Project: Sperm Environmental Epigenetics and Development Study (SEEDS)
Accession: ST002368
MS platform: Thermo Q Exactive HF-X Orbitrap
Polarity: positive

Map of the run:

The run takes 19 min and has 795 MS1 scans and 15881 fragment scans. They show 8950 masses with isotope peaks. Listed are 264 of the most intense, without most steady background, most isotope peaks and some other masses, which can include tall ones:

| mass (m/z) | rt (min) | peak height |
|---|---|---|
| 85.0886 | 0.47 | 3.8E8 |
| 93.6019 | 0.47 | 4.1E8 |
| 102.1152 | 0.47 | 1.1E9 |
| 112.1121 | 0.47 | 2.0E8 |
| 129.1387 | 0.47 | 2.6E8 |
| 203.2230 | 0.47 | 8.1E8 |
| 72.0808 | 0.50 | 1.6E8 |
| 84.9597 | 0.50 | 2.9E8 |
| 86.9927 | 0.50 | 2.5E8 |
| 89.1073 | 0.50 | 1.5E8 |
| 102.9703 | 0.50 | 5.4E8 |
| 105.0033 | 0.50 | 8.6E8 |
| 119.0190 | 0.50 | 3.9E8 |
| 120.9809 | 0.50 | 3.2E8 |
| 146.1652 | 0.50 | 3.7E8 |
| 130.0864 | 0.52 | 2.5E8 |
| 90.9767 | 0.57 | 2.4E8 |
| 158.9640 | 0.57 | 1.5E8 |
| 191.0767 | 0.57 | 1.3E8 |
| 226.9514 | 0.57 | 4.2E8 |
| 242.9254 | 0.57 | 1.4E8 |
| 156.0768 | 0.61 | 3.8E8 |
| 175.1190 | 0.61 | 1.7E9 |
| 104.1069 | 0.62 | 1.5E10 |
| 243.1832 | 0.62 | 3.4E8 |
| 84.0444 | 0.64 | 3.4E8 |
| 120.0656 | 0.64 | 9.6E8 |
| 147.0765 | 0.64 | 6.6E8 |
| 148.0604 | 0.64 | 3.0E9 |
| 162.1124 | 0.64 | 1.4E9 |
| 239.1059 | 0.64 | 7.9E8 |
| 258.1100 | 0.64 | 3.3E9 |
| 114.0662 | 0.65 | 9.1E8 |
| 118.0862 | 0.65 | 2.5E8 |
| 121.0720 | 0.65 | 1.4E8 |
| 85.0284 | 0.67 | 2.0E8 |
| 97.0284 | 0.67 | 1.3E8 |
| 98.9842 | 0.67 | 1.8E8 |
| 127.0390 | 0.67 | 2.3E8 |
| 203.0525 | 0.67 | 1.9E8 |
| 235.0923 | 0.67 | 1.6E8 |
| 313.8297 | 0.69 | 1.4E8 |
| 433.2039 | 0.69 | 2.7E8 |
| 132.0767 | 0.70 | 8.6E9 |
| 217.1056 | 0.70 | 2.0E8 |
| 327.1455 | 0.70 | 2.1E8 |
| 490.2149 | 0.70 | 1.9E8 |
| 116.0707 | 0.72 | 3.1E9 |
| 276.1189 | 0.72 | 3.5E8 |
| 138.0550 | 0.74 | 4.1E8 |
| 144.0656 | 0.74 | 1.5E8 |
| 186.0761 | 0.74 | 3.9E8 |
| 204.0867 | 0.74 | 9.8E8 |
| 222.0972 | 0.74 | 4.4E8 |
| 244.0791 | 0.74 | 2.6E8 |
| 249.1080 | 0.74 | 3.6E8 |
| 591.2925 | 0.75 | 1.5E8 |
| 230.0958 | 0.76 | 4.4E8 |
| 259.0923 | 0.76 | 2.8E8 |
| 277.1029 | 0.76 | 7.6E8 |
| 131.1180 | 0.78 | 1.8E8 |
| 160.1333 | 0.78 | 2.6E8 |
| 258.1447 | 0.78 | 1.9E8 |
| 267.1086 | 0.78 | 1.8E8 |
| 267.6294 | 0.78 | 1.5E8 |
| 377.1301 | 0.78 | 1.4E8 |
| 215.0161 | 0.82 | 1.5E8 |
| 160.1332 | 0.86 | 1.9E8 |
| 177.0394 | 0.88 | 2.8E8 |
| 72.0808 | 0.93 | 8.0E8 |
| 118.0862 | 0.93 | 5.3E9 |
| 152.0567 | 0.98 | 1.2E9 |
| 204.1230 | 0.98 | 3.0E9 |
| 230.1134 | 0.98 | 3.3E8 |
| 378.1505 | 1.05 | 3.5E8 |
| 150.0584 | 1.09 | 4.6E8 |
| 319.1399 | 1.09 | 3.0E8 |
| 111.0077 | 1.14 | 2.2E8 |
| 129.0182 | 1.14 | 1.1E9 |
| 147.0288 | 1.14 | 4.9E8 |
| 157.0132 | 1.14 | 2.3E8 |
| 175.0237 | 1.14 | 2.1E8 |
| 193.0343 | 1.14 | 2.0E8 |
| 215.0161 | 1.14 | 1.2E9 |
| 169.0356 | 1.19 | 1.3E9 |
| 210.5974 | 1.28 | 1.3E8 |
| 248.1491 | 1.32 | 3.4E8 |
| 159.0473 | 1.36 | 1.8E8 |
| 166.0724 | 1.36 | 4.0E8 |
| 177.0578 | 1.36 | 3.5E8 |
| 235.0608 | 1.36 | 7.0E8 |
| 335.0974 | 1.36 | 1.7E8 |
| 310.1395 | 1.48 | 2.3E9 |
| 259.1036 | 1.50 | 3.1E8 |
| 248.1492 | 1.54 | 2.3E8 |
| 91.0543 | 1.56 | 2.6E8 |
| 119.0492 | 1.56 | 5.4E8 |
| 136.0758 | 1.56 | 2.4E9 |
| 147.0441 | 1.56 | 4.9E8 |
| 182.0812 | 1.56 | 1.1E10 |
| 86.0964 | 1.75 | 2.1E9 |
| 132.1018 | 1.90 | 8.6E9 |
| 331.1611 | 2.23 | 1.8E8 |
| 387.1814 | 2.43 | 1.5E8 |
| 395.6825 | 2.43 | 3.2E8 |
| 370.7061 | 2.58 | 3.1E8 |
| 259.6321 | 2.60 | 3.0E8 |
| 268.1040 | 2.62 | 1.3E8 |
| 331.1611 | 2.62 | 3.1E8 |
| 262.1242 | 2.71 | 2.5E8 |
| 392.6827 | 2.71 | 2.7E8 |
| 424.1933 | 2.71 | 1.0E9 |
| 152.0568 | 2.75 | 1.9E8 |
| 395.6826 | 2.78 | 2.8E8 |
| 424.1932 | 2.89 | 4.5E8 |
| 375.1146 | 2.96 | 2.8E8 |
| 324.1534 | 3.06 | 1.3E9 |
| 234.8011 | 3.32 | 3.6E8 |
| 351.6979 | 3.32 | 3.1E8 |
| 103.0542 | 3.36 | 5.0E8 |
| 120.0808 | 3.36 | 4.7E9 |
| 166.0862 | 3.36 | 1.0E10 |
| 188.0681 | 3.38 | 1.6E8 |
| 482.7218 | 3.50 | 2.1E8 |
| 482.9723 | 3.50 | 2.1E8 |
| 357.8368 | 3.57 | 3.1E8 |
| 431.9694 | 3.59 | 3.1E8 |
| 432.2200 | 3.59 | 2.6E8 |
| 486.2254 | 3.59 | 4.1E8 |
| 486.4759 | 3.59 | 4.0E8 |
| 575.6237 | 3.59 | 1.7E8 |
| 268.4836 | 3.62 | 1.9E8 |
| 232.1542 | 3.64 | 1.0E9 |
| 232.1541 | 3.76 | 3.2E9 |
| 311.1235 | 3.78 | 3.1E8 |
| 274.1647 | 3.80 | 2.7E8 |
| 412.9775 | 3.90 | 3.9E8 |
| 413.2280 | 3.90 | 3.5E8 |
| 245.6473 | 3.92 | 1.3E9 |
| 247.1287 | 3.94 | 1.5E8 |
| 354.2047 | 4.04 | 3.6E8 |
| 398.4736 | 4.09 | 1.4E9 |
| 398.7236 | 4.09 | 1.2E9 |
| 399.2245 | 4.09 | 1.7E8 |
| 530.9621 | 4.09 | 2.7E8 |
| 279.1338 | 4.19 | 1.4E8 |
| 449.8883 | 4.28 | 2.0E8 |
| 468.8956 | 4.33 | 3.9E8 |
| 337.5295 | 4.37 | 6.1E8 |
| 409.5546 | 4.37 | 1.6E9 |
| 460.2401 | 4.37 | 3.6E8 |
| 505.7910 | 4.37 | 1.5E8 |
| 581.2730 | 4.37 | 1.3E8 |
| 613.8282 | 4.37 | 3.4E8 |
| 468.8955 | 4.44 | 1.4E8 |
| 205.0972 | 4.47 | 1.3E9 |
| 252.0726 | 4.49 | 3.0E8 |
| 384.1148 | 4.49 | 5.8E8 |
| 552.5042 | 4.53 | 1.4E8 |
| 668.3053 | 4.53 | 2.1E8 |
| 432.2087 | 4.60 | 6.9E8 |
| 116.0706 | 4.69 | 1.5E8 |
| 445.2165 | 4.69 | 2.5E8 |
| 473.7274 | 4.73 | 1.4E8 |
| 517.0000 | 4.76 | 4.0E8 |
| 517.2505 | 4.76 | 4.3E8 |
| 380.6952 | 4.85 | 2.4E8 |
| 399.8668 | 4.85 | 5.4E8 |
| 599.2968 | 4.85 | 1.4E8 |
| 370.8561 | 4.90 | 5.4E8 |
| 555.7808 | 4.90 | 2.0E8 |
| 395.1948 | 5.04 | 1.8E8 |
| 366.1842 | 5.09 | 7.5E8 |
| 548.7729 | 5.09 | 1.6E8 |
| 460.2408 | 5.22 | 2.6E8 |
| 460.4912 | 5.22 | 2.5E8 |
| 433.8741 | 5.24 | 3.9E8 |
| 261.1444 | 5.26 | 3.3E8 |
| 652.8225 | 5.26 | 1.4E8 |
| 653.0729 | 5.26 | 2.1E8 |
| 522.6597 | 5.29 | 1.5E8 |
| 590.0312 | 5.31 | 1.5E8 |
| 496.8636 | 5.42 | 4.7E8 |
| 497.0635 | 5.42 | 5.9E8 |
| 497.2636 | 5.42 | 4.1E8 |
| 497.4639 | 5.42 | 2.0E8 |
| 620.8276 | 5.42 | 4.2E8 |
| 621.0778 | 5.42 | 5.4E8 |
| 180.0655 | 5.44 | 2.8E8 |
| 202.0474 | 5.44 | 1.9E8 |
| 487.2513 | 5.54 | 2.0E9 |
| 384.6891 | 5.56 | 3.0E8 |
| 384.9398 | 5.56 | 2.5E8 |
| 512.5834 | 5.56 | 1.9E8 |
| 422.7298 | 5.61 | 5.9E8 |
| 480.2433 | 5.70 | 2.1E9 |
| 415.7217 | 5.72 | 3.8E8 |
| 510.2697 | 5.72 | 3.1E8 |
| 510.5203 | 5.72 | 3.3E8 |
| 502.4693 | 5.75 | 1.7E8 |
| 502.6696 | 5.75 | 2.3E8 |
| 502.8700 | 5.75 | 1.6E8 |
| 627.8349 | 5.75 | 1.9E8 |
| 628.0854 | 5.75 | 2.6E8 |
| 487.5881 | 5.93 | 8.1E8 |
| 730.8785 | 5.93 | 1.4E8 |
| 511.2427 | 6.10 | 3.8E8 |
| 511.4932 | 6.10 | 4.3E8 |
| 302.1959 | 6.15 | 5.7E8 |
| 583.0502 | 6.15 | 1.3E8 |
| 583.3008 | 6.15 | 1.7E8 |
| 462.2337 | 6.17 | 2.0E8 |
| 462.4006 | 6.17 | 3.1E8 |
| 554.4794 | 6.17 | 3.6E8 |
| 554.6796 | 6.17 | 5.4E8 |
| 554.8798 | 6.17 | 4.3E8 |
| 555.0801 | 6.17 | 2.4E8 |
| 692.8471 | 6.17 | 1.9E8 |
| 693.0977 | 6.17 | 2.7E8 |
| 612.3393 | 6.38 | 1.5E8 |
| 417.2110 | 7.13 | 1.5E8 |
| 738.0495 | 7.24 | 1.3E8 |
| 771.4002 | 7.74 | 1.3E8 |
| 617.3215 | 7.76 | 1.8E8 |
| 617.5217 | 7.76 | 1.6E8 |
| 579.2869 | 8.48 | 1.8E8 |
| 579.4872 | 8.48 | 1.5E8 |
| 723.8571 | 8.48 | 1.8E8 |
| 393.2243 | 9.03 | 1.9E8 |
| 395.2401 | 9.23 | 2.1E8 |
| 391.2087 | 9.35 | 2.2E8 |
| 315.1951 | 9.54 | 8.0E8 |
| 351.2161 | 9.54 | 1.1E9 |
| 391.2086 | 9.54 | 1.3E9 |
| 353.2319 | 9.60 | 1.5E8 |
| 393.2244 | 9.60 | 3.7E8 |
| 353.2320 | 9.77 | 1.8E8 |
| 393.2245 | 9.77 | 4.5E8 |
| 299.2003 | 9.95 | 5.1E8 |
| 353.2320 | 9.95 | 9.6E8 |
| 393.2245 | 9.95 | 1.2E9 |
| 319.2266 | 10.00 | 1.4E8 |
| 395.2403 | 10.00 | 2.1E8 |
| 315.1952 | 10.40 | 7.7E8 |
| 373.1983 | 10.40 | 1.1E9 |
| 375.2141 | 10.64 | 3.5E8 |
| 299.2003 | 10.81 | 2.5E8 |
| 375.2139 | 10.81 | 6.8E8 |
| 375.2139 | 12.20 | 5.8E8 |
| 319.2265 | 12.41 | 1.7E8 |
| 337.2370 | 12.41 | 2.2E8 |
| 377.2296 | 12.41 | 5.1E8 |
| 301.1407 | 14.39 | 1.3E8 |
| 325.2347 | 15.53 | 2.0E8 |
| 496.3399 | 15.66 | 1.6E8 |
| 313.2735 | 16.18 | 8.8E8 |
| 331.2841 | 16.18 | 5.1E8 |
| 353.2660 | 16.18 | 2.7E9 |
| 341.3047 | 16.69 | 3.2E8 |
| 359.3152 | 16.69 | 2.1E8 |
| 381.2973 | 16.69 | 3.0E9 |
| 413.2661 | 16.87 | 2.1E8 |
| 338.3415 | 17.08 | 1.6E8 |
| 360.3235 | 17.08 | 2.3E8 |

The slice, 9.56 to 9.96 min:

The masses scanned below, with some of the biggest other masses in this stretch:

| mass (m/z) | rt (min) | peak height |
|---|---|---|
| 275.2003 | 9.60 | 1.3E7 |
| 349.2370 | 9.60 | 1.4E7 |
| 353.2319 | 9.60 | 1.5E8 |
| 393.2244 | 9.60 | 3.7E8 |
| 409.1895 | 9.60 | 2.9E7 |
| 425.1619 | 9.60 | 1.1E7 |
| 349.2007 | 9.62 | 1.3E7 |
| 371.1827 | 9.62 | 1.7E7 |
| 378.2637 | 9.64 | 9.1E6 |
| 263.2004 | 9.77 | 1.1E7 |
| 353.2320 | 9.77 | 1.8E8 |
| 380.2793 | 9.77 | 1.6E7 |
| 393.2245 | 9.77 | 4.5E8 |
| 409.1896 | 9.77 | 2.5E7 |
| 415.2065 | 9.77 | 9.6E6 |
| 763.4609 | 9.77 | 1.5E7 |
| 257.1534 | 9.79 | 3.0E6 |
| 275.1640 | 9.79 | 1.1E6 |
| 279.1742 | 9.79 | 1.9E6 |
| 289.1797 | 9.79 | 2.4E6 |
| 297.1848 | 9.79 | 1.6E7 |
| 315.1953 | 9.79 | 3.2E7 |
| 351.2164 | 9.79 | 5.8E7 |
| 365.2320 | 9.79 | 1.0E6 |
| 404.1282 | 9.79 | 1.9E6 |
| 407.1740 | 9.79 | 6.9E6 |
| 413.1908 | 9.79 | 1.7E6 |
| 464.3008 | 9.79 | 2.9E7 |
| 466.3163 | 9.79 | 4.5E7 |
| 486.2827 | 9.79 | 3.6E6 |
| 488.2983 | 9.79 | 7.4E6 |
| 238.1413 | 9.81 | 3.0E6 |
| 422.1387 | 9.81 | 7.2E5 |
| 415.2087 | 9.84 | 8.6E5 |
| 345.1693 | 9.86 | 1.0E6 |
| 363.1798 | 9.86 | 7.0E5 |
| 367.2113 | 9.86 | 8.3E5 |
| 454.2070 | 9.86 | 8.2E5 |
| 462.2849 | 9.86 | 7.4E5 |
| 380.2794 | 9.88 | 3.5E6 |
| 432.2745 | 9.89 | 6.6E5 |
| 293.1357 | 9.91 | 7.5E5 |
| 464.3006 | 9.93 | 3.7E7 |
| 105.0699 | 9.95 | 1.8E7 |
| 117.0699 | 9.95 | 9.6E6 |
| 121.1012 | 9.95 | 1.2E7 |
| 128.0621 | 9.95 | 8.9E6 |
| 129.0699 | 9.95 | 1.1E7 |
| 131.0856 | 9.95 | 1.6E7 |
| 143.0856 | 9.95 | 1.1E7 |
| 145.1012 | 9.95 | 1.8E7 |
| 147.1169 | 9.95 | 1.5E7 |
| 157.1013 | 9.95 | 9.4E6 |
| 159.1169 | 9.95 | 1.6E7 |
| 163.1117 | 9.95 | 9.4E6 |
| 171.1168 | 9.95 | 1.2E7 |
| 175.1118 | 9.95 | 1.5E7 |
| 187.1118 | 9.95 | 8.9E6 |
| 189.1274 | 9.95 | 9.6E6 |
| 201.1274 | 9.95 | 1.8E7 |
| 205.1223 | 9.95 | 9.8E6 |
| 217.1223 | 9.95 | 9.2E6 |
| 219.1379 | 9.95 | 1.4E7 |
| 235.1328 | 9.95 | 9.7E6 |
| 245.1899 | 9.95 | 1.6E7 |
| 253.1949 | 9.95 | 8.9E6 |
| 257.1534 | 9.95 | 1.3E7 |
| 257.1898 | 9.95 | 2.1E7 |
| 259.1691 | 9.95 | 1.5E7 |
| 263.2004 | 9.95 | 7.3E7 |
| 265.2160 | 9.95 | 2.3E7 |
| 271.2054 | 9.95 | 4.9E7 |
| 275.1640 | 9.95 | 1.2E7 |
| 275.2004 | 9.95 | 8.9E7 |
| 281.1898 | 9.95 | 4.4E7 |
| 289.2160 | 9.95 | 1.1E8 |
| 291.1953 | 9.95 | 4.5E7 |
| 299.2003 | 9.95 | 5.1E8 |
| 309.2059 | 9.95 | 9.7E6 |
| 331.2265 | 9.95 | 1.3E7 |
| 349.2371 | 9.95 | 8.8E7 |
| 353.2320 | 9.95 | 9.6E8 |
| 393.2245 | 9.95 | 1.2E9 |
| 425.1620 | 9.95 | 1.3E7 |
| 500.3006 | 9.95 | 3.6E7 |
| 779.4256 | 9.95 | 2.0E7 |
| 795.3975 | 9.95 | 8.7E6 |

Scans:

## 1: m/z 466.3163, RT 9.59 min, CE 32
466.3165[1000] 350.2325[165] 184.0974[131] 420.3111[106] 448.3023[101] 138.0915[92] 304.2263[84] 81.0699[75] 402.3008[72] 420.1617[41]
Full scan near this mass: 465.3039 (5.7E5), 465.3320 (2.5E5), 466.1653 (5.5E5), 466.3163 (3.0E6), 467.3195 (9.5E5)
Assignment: The ion is C26H44NO6+. (p = 0.99).
Fragment ions: 466.3165 precursor; 420.3111 C25H42NO4+ (loss of CH2O2); 402.3008 C25H40NO3+ (loss of CH2O2 + H2O); 350.2325 C20H32NO4+; 304.2263 C19H30NO2+; 184.0974 C9H14NO3+; 138.0915 C8H12NO+; 81.0699 C6H9+

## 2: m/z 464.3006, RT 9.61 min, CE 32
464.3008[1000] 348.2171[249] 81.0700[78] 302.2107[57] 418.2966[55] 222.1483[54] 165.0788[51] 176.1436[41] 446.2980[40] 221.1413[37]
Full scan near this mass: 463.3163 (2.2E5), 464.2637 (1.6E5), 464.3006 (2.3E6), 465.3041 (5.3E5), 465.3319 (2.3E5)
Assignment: The ion is C26H42NO6+. (p = 0.97).
Fragment ions: 464.3008 precursor; 418.2966 C25H40NO4+ (loss of CH2O2); 348.2171 C20H30NO4+; 302.2107 C19H28NO2+; 222.1483 C13H20NO2+; 176.1436 C12H18N+; 165.0788 C9H11NO2+•; 81.0700 C6H9+

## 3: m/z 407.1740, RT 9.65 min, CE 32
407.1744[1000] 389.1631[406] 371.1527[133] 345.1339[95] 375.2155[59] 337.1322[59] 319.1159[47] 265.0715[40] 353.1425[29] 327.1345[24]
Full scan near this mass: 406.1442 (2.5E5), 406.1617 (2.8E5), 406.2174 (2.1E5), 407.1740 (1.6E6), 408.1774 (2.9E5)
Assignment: Losses from the precursor: H2O to 389.1631, 2 H2O to 371.1527.

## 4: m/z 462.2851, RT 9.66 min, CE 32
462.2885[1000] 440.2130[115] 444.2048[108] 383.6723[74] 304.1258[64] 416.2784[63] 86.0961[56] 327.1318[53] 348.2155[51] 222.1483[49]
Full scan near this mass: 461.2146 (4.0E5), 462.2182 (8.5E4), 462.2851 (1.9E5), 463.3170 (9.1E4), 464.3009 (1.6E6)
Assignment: By mass alone: 86.0961 C5H12N+. Possible markers: 86.0961 (leucine or isoleucine immonium).

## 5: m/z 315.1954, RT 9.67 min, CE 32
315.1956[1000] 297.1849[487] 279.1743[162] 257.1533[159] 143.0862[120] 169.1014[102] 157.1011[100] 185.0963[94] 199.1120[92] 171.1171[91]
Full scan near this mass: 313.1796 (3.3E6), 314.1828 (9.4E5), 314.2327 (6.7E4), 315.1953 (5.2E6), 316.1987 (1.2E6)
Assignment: The ion is C20H27O3+. (p = 1.00).
Fragment ions: 315.1956 precursor; 297.1849 C20H25O2+ (loss of H2O); 279.1743 C20H23O+ (loss of 2 H2O); 257.1533 C17H21O2+ (loss of C3H6O); 199.1120 C14H15O+; 185.0963 C13H13O+; 171.1171 C13H15+; 169.1014 C13H13+; 157.1011 C12H13+; 143.0862 C11H11+

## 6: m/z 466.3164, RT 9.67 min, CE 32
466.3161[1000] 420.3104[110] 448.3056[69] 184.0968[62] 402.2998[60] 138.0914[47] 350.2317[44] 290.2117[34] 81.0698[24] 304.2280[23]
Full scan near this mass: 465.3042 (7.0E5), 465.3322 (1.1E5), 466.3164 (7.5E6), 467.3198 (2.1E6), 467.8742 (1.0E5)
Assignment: The ion is C26H44NO6+. (p = 0.98).
Fragment ions: 466.3161 precursor; 448.3056 C26H42NO5+ (loss of H2O); 420.3104 C25H42NO4+ (loss of CH2O2); 402.2998 C25H40NO3+ (loss of CH2O2 + H2O); 350.2317 C20H32NO4+; 304.2280 C19H30NO2+; 290.2117 C18H28NO2+; 184.0968 C9H14NO3+; 138.0914 C8H12NO+; 81.0698 C6H9+

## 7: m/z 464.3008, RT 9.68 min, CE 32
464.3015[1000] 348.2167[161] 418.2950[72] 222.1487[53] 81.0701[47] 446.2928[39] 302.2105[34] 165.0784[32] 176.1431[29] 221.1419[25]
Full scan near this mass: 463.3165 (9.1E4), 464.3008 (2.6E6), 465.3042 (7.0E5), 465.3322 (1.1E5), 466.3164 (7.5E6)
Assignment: The ion is C26H42NO6+. (p = 0.97).
Fragment ions: 464.3015 precursor; 418.2950 C25H40NO4+ (loss of CH2O2); 348.2167 C20H30NO4+; 222.1487 C13H20NO2+; 221.1419 C13H19NO2+•; 176.1431 C12H18N+; 165.0784 C9H11NO2+•; 81.0701 C6H9+

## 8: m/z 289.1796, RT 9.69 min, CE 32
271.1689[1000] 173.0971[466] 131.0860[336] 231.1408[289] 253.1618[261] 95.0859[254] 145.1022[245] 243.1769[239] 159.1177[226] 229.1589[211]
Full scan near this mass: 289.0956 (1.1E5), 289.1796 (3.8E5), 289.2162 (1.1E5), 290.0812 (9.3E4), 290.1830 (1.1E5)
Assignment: Losses from the precursor: H2O to 271.1689, C2H4O2 to 229.1589. By mass alone: 131.0860 C10H11+, 95.0859 C7H11+.

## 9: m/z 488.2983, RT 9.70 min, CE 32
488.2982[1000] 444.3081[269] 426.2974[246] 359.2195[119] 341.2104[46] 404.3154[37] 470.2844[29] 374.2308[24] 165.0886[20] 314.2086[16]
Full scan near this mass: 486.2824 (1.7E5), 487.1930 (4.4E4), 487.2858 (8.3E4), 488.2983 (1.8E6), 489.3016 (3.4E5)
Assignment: C26H43NNaO6+; most likely C26H43NO6 as [M+Na]+. No structure assigned. (p = 0.86).
Fragment ions: 488.2982 precursor; 444.3081 C25H43NNaO4+ (loss of CO2); 426.2974 C25H41NNaO3+ (loss of CH2O3); 404.3154 C25H42NO3+ (loss of CHNaO3); 374.2308 C20H33NNaO4+; 359.2195 C20H32NaO4+; 314.2086 C18H29NNaO2+; 165.0886 C8H14NaO2+

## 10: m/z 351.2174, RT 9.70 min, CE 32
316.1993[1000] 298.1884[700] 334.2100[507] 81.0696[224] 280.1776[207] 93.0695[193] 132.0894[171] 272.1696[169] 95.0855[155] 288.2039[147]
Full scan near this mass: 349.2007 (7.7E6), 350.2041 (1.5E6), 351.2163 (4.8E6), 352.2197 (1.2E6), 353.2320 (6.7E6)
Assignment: The ion is C20H31O5+. A better scan would help confirm this. Much of the strong signal is not assigned to this ion.

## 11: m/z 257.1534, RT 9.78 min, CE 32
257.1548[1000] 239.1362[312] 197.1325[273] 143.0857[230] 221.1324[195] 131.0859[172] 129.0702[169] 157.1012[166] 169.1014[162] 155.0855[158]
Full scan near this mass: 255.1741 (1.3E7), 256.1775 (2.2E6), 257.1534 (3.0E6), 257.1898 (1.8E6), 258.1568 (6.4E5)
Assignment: Elutes with scan 5, whose fragments include this mass, so it may be a piece broken off in the ion source. From this scan alone: The ion is C17H21O2+. (p = 0.99).
Fragment ions: 257.1548 precursor; 221.1324 C17H17+ (loss of 2 H2O); 197.1325 C15H17+ (loss of C2H4O2); 169.1014 C13H13+ (loss of C4H8O2); 157.1012 C12H13+; 155.0855 C12H11+; 143.0857 C11H11+; 131.0859 C10H11+; 129.0702 C10H9+

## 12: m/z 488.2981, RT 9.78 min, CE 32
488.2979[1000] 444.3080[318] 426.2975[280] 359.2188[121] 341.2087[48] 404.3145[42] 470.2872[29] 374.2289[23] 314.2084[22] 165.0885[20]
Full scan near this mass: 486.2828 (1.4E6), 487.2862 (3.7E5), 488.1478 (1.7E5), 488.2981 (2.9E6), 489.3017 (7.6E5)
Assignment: C26H43NNaO6+; most likely C26H43NO6 as [M+Na]+. No structure assigned. (p = 0.86).
Fragment ions: 488.2979 precursor; 470.2872 C26H41NNaO5+ (loss of H2O); 444.3080 C25H43NNaO4+ (loss of CO2); 426.2975 C25H41NNaO3+ (loss of CH2O3); 404.3145 C23H43NNaO3+ (loss of C3O3); 359.2188 C20H32NaO4+; 341.2087 C20H30NaO3+; 314.2084 C18H29NNaO2+; 165.0885 C8H14NaO2+

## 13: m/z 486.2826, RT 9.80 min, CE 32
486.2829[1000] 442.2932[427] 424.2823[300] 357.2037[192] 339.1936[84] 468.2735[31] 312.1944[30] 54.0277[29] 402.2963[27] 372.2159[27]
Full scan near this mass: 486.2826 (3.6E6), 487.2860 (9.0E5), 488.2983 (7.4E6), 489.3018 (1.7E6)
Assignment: C26H41NNaO6+; most likely C26H41NO6 as [M+Na]+. No structure assigned. (p = 0.83).
Fragment ions: 486.2829 precursor; 468.2735 C26H39NNaO5+ (loss of H2O); 442.2932 C25H41NNaO4+ (loss of CO2); 424.2823 C25H39NNaO3+ (loss of CH2O3); 357.2037 C20H30NaO4+; 339.1936 C20H28NaO3+; 312.1944 C18H27NNaO2+

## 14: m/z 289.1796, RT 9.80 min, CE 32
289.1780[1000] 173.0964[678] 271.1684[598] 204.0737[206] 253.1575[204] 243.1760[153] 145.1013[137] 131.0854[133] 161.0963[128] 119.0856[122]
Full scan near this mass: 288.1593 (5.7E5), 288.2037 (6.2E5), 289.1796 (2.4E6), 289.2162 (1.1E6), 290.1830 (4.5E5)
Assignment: Losses from the precursor: H2O to 271.1684. By mass alone: 145.1013 C11H13+, 131.0854 C10H11+, 119.0856 C9H11+.

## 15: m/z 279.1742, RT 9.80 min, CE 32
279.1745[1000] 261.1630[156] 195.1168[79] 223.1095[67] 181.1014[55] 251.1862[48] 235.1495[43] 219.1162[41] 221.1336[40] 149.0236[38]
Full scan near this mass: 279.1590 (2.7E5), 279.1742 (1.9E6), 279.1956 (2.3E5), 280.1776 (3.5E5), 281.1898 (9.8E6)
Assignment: Appears at about the same time as scan 5, and the two masses fit one molecule, C20H26O3, as [M+H]+ there and [M+H-2H2O]+ here. Without that clue: Tentatively the lipid FA 20:8 (C20H24O2, [M+H-H2O]+). (p = 0.54).
Fragment ions: 279.1745 precursor; 261.1630 C20H21+ (loss of H2O); 219.1162 C17H15+ (loss of C3H8O); 195.1168 C15H15+ (loss of C5H8O); 181.1014 C14H13+ (loss of C6H10O)

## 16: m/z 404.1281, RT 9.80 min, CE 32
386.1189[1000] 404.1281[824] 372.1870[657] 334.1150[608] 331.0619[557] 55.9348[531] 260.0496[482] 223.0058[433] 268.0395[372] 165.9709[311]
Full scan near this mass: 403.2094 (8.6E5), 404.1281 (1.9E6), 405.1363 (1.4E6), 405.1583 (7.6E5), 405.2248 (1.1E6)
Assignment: Likely iron adduct ion: FeC17H31NO4Cl+. (p = 0.81)

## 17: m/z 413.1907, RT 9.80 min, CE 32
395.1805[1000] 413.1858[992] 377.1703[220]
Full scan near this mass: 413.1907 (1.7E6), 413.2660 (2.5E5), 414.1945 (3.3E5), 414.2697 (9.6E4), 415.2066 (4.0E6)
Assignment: Losses from the precursor: H2O to 395.1805, 2 H2O to 377.1703.

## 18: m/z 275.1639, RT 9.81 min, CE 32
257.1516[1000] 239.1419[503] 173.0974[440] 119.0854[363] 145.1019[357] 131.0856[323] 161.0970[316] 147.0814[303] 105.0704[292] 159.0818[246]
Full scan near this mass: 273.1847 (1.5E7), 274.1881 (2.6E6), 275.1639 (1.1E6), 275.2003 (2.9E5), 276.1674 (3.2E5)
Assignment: Losses from the precursor: 2 H2O to 239.1419. By mass alone: 131.0856 C10H11+, 119.0854 C9H11+, 105.0704 C8H9+.

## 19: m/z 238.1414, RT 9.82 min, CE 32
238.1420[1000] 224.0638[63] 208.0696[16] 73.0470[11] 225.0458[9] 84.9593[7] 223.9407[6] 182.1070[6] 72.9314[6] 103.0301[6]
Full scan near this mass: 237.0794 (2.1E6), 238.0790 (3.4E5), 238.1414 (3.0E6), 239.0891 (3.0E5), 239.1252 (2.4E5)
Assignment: The ion is C11H21NNaO3+. Another ion of the same compound would help confirm this.

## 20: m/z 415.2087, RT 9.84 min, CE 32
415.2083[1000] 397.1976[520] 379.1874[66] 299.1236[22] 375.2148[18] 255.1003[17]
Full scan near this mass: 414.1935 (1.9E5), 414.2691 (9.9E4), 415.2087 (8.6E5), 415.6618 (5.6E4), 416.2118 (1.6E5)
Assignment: Best ion formula, uncertain: C22H32NaO6+. A better scan would help confirm this. (p = 0.79).
Fragment ions: 415.2083 precursor; 397.1976 C22H30NaO5+ (loss of H2O)

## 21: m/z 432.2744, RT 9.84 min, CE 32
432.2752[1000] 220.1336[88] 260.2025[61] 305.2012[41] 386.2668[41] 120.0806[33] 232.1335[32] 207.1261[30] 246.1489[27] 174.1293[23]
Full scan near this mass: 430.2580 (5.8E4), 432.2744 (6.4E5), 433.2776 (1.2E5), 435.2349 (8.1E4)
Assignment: Best ion formula, uncertain: C25H38NO5+.

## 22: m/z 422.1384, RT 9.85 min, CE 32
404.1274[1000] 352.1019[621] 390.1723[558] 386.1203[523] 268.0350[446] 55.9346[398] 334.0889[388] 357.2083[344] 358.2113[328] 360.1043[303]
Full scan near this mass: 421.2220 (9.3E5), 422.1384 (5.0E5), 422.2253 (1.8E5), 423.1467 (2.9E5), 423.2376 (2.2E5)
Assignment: Losses from the precursor: H2O to 404.1274.

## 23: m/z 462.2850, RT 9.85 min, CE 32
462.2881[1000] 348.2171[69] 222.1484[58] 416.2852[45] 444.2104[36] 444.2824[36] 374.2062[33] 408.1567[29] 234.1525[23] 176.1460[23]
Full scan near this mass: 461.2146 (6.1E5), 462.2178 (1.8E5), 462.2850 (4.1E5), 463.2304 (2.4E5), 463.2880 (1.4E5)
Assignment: Not annotated.

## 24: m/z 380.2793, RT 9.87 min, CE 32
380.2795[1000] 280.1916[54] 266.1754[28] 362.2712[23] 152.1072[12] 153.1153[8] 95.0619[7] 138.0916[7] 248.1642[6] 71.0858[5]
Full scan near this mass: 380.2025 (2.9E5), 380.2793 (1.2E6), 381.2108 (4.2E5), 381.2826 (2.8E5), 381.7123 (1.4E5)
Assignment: Best ion formula, uncertain: C22H38NO4+. (p = 0.74).
Fragment ions: 380.2795 precursor; 280.1916 C16H26NO3+; 266.1754 C15H24NO3+; 248.1642 C15H22NO2+; 152.1072 C9H14NO+; 138.0916 C8H12NO+; 71.0858 C5H11+
Structure candidates for C22H37NO4 [M+H]+, most likely first: 0.19 CN=C(CC(C)C)C1=C(O)C(O)(C(=O)CCC(C)C)C(CCC(C)C)C1=O; 0.81 other

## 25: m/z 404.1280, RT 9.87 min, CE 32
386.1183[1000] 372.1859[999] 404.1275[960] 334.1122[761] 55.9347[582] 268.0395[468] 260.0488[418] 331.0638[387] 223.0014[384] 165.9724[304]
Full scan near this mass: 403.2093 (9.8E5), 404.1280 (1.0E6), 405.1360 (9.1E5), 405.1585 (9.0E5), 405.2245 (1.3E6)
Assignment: Likely iron adduct ion: FeC17H31NO4Cl+. (p = 0.81)

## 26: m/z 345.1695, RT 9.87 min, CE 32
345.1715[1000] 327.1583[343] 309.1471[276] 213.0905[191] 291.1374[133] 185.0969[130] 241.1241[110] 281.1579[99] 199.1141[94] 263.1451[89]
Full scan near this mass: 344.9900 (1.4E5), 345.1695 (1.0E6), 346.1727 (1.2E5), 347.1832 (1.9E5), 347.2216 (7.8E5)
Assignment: The ion is C20H25O5+. A better scan would help confirm this.

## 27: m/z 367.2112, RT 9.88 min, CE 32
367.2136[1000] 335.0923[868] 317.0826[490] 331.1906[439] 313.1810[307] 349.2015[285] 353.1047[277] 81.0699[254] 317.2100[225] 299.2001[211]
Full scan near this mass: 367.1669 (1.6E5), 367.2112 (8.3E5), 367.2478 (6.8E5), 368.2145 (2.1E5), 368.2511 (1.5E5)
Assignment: Best ion formula, uncertain: C20H31O6+. (p = 0.83) The spectrum may be mixed.
Fragment ions: 367.2136 precursor; 349.2015 C20H29O5+ (loss of H2O); 331.1906 C20H27O4+ (loss of 2 H2O); 313.1810 C20H25O3+ (loss of 3 H2O); 81.0699 C6H9+

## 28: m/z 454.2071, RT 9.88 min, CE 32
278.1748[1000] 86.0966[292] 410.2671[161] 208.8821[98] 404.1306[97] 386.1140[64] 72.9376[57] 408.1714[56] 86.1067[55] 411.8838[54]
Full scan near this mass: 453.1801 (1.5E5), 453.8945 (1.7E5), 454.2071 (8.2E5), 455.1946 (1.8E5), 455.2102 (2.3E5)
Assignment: Best ion formula, uncertain: C22H32NO9+. (p = 0.60).
Fragment ions: 278.1748 C16H24NO3+; 86.0966 C5H12N+

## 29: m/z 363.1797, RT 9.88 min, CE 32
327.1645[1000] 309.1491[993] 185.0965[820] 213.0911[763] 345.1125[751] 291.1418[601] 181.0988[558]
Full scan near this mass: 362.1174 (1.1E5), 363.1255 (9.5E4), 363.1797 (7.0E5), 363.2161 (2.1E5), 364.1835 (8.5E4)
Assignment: Best ion formula, uncertain: C20H27O6+. A better scan would help confirm this.

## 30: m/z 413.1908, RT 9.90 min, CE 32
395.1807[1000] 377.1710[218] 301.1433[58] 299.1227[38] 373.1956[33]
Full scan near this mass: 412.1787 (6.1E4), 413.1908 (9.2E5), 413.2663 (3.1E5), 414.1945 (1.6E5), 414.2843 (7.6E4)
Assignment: Losses from the precursor: H2O to 395.1807, 2 H2O to 377.1710.

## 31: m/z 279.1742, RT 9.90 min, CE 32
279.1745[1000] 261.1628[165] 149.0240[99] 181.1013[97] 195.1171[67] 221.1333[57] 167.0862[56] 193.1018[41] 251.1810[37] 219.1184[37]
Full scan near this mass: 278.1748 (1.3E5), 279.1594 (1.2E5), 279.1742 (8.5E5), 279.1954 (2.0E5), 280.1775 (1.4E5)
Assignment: This mass peaks at the same time as that of scan 5, and together they fit one molecule, C20H26O3, as [M+H]+ there and [M+H-2H2O]+ here. That would make the ion C20H23O+.
Fragment ions: 279.1745 precursor; 221.1333 C17H17+ (loss of C3H6O); 195.1171 C15H15+ (loss of C5H8O); 193.1018 C15H13+ (loss of C5H10O); 181.1013 C14H13+ (loss of C6H10O); 167.0862 C13H11+

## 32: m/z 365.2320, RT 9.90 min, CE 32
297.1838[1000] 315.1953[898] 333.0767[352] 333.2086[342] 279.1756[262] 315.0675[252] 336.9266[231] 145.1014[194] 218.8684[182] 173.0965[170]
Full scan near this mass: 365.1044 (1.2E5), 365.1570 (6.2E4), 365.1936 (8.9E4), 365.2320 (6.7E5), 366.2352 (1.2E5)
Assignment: The ion is C21H33O5+.

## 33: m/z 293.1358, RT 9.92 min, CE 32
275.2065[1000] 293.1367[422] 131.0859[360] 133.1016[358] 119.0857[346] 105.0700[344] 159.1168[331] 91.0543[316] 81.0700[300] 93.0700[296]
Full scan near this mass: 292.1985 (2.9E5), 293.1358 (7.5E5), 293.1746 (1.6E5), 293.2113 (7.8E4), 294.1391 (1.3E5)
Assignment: By mass alone: 133.1016 C10H13+, 131.0859 C10H11+, 119.0857 C9H11+, 105.0700 C8H9+, 93.0700 C7H9+, 91.0543 C7H7+, 81.0700 C6H9+. Possible markers: 91.0543 (benzyl or tropylium).

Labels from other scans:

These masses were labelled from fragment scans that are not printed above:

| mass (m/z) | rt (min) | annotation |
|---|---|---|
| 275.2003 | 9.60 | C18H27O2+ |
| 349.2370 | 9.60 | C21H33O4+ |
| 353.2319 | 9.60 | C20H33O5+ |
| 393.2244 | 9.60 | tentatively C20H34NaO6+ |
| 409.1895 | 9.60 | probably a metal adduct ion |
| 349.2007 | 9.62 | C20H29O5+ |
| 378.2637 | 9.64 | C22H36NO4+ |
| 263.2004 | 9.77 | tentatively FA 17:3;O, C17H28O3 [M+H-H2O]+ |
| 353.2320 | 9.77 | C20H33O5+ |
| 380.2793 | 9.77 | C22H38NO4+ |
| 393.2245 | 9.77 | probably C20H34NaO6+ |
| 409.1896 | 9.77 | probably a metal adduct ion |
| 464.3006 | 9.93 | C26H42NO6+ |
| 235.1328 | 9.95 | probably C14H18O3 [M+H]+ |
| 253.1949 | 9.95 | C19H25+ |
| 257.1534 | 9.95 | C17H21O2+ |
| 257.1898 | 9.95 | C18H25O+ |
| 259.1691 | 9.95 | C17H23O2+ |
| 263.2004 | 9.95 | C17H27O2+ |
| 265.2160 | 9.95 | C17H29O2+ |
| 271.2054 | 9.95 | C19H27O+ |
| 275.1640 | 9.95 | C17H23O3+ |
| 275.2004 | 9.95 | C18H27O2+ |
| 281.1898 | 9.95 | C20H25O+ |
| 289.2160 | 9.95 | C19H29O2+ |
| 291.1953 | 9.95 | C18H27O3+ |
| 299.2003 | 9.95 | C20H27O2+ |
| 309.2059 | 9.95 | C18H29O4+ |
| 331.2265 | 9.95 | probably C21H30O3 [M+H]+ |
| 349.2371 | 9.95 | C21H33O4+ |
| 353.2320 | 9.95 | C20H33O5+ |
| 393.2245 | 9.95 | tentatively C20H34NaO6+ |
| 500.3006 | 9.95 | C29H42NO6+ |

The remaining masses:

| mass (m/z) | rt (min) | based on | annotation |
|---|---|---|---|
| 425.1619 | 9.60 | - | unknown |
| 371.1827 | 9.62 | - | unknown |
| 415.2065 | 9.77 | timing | probably [M+2Na-H]+ of the molecule that gives 393.2245 (C20H34O6) |
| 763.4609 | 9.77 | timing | probably [2M+Na]+ of the molecule that gives 393.2245 (C20H34O6) |
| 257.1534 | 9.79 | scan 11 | C17H21O2+ |
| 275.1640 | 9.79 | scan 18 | unknown |
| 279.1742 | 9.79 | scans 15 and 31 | tentatively FA 20:8, C20H24O2 [M+H-H2O]+ |
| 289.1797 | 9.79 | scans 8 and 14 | unknown |
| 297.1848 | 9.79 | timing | probably [M+H]+ of the molecule that gives 279.1742 (tentatively FA 20:8) |
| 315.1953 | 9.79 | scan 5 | C20H27O3+ |
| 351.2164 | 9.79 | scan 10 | probably C20H31O5+ (the spectrum may be mixed) |
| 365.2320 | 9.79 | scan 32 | probably C21H33O5+ |
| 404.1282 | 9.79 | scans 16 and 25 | probably an iron adduct ion |
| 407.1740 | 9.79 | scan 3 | unknown |
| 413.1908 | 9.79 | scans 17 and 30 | unknown |
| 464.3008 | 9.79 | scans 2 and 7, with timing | probably [M+H]+ of the molecule that gives 486.2827 (C26H41NO6) |
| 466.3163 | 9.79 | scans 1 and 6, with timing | probably [M+H]+ of the molecule that gives 488.2983 (C26H43NO6) |
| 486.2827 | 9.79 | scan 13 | probably C26H41NO6 [M+Na]+ |
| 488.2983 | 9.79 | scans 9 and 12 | probably C26H43NO6 [M+Na]+ |
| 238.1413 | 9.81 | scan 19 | probably C11H21NNaO3+ |
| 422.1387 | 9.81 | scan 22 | unknown |
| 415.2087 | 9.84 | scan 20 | tentatively C22H32NaO6+ |
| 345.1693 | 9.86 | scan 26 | probably C20H25O5+ |
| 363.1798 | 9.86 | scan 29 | tentatively C20H27O6+ |
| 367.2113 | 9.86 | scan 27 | tentatively C20H31O6+ (the spectrum may be mixed) |
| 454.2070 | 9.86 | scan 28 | tentatively C22H32NO9+ |
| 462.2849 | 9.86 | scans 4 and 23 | unknown |
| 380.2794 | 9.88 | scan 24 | tentatively C22H38NO4+ |
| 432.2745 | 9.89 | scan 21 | tentatively C25H38NO5+ |
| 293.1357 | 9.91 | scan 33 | unknown |
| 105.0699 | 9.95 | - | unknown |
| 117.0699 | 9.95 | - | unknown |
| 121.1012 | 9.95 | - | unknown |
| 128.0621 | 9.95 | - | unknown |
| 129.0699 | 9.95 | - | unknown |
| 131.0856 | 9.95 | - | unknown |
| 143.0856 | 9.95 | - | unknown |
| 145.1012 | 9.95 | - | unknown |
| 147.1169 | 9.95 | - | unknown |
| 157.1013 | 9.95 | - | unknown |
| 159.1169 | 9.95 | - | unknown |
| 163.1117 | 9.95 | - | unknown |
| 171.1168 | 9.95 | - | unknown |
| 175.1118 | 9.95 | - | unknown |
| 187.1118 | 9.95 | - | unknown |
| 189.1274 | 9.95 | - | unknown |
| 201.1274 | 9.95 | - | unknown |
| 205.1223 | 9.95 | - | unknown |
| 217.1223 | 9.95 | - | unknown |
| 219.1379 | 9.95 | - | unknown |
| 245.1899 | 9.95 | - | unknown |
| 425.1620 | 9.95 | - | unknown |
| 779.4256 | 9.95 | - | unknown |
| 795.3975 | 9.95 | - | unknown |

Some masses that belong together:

- At 9.77 min, 3 masses probably come from one molecule, C20H34O6: 393.2245 [M+Na]+, 415.2065 [M+2Na-H]+ and 763.4609 [2M+Na]+.
- At 9.79 min, 2 masses probably come from one molecule, tentatively FA 20:8 (C20H24O2): 279.1742 [M+H-H2O]+ and 297.1848 [M+H]+.
- At 9.79 min, 2 masses probably come from one molecule, C26H43NO6: 488.2983 [M+Na]+ and 466.3163 [M+H]+.
- At 9.79 min, 2 masses probably come from one molecule, C26H41NO6: 486.2827 [M+Na]+ and 464.3008 [M+H]+.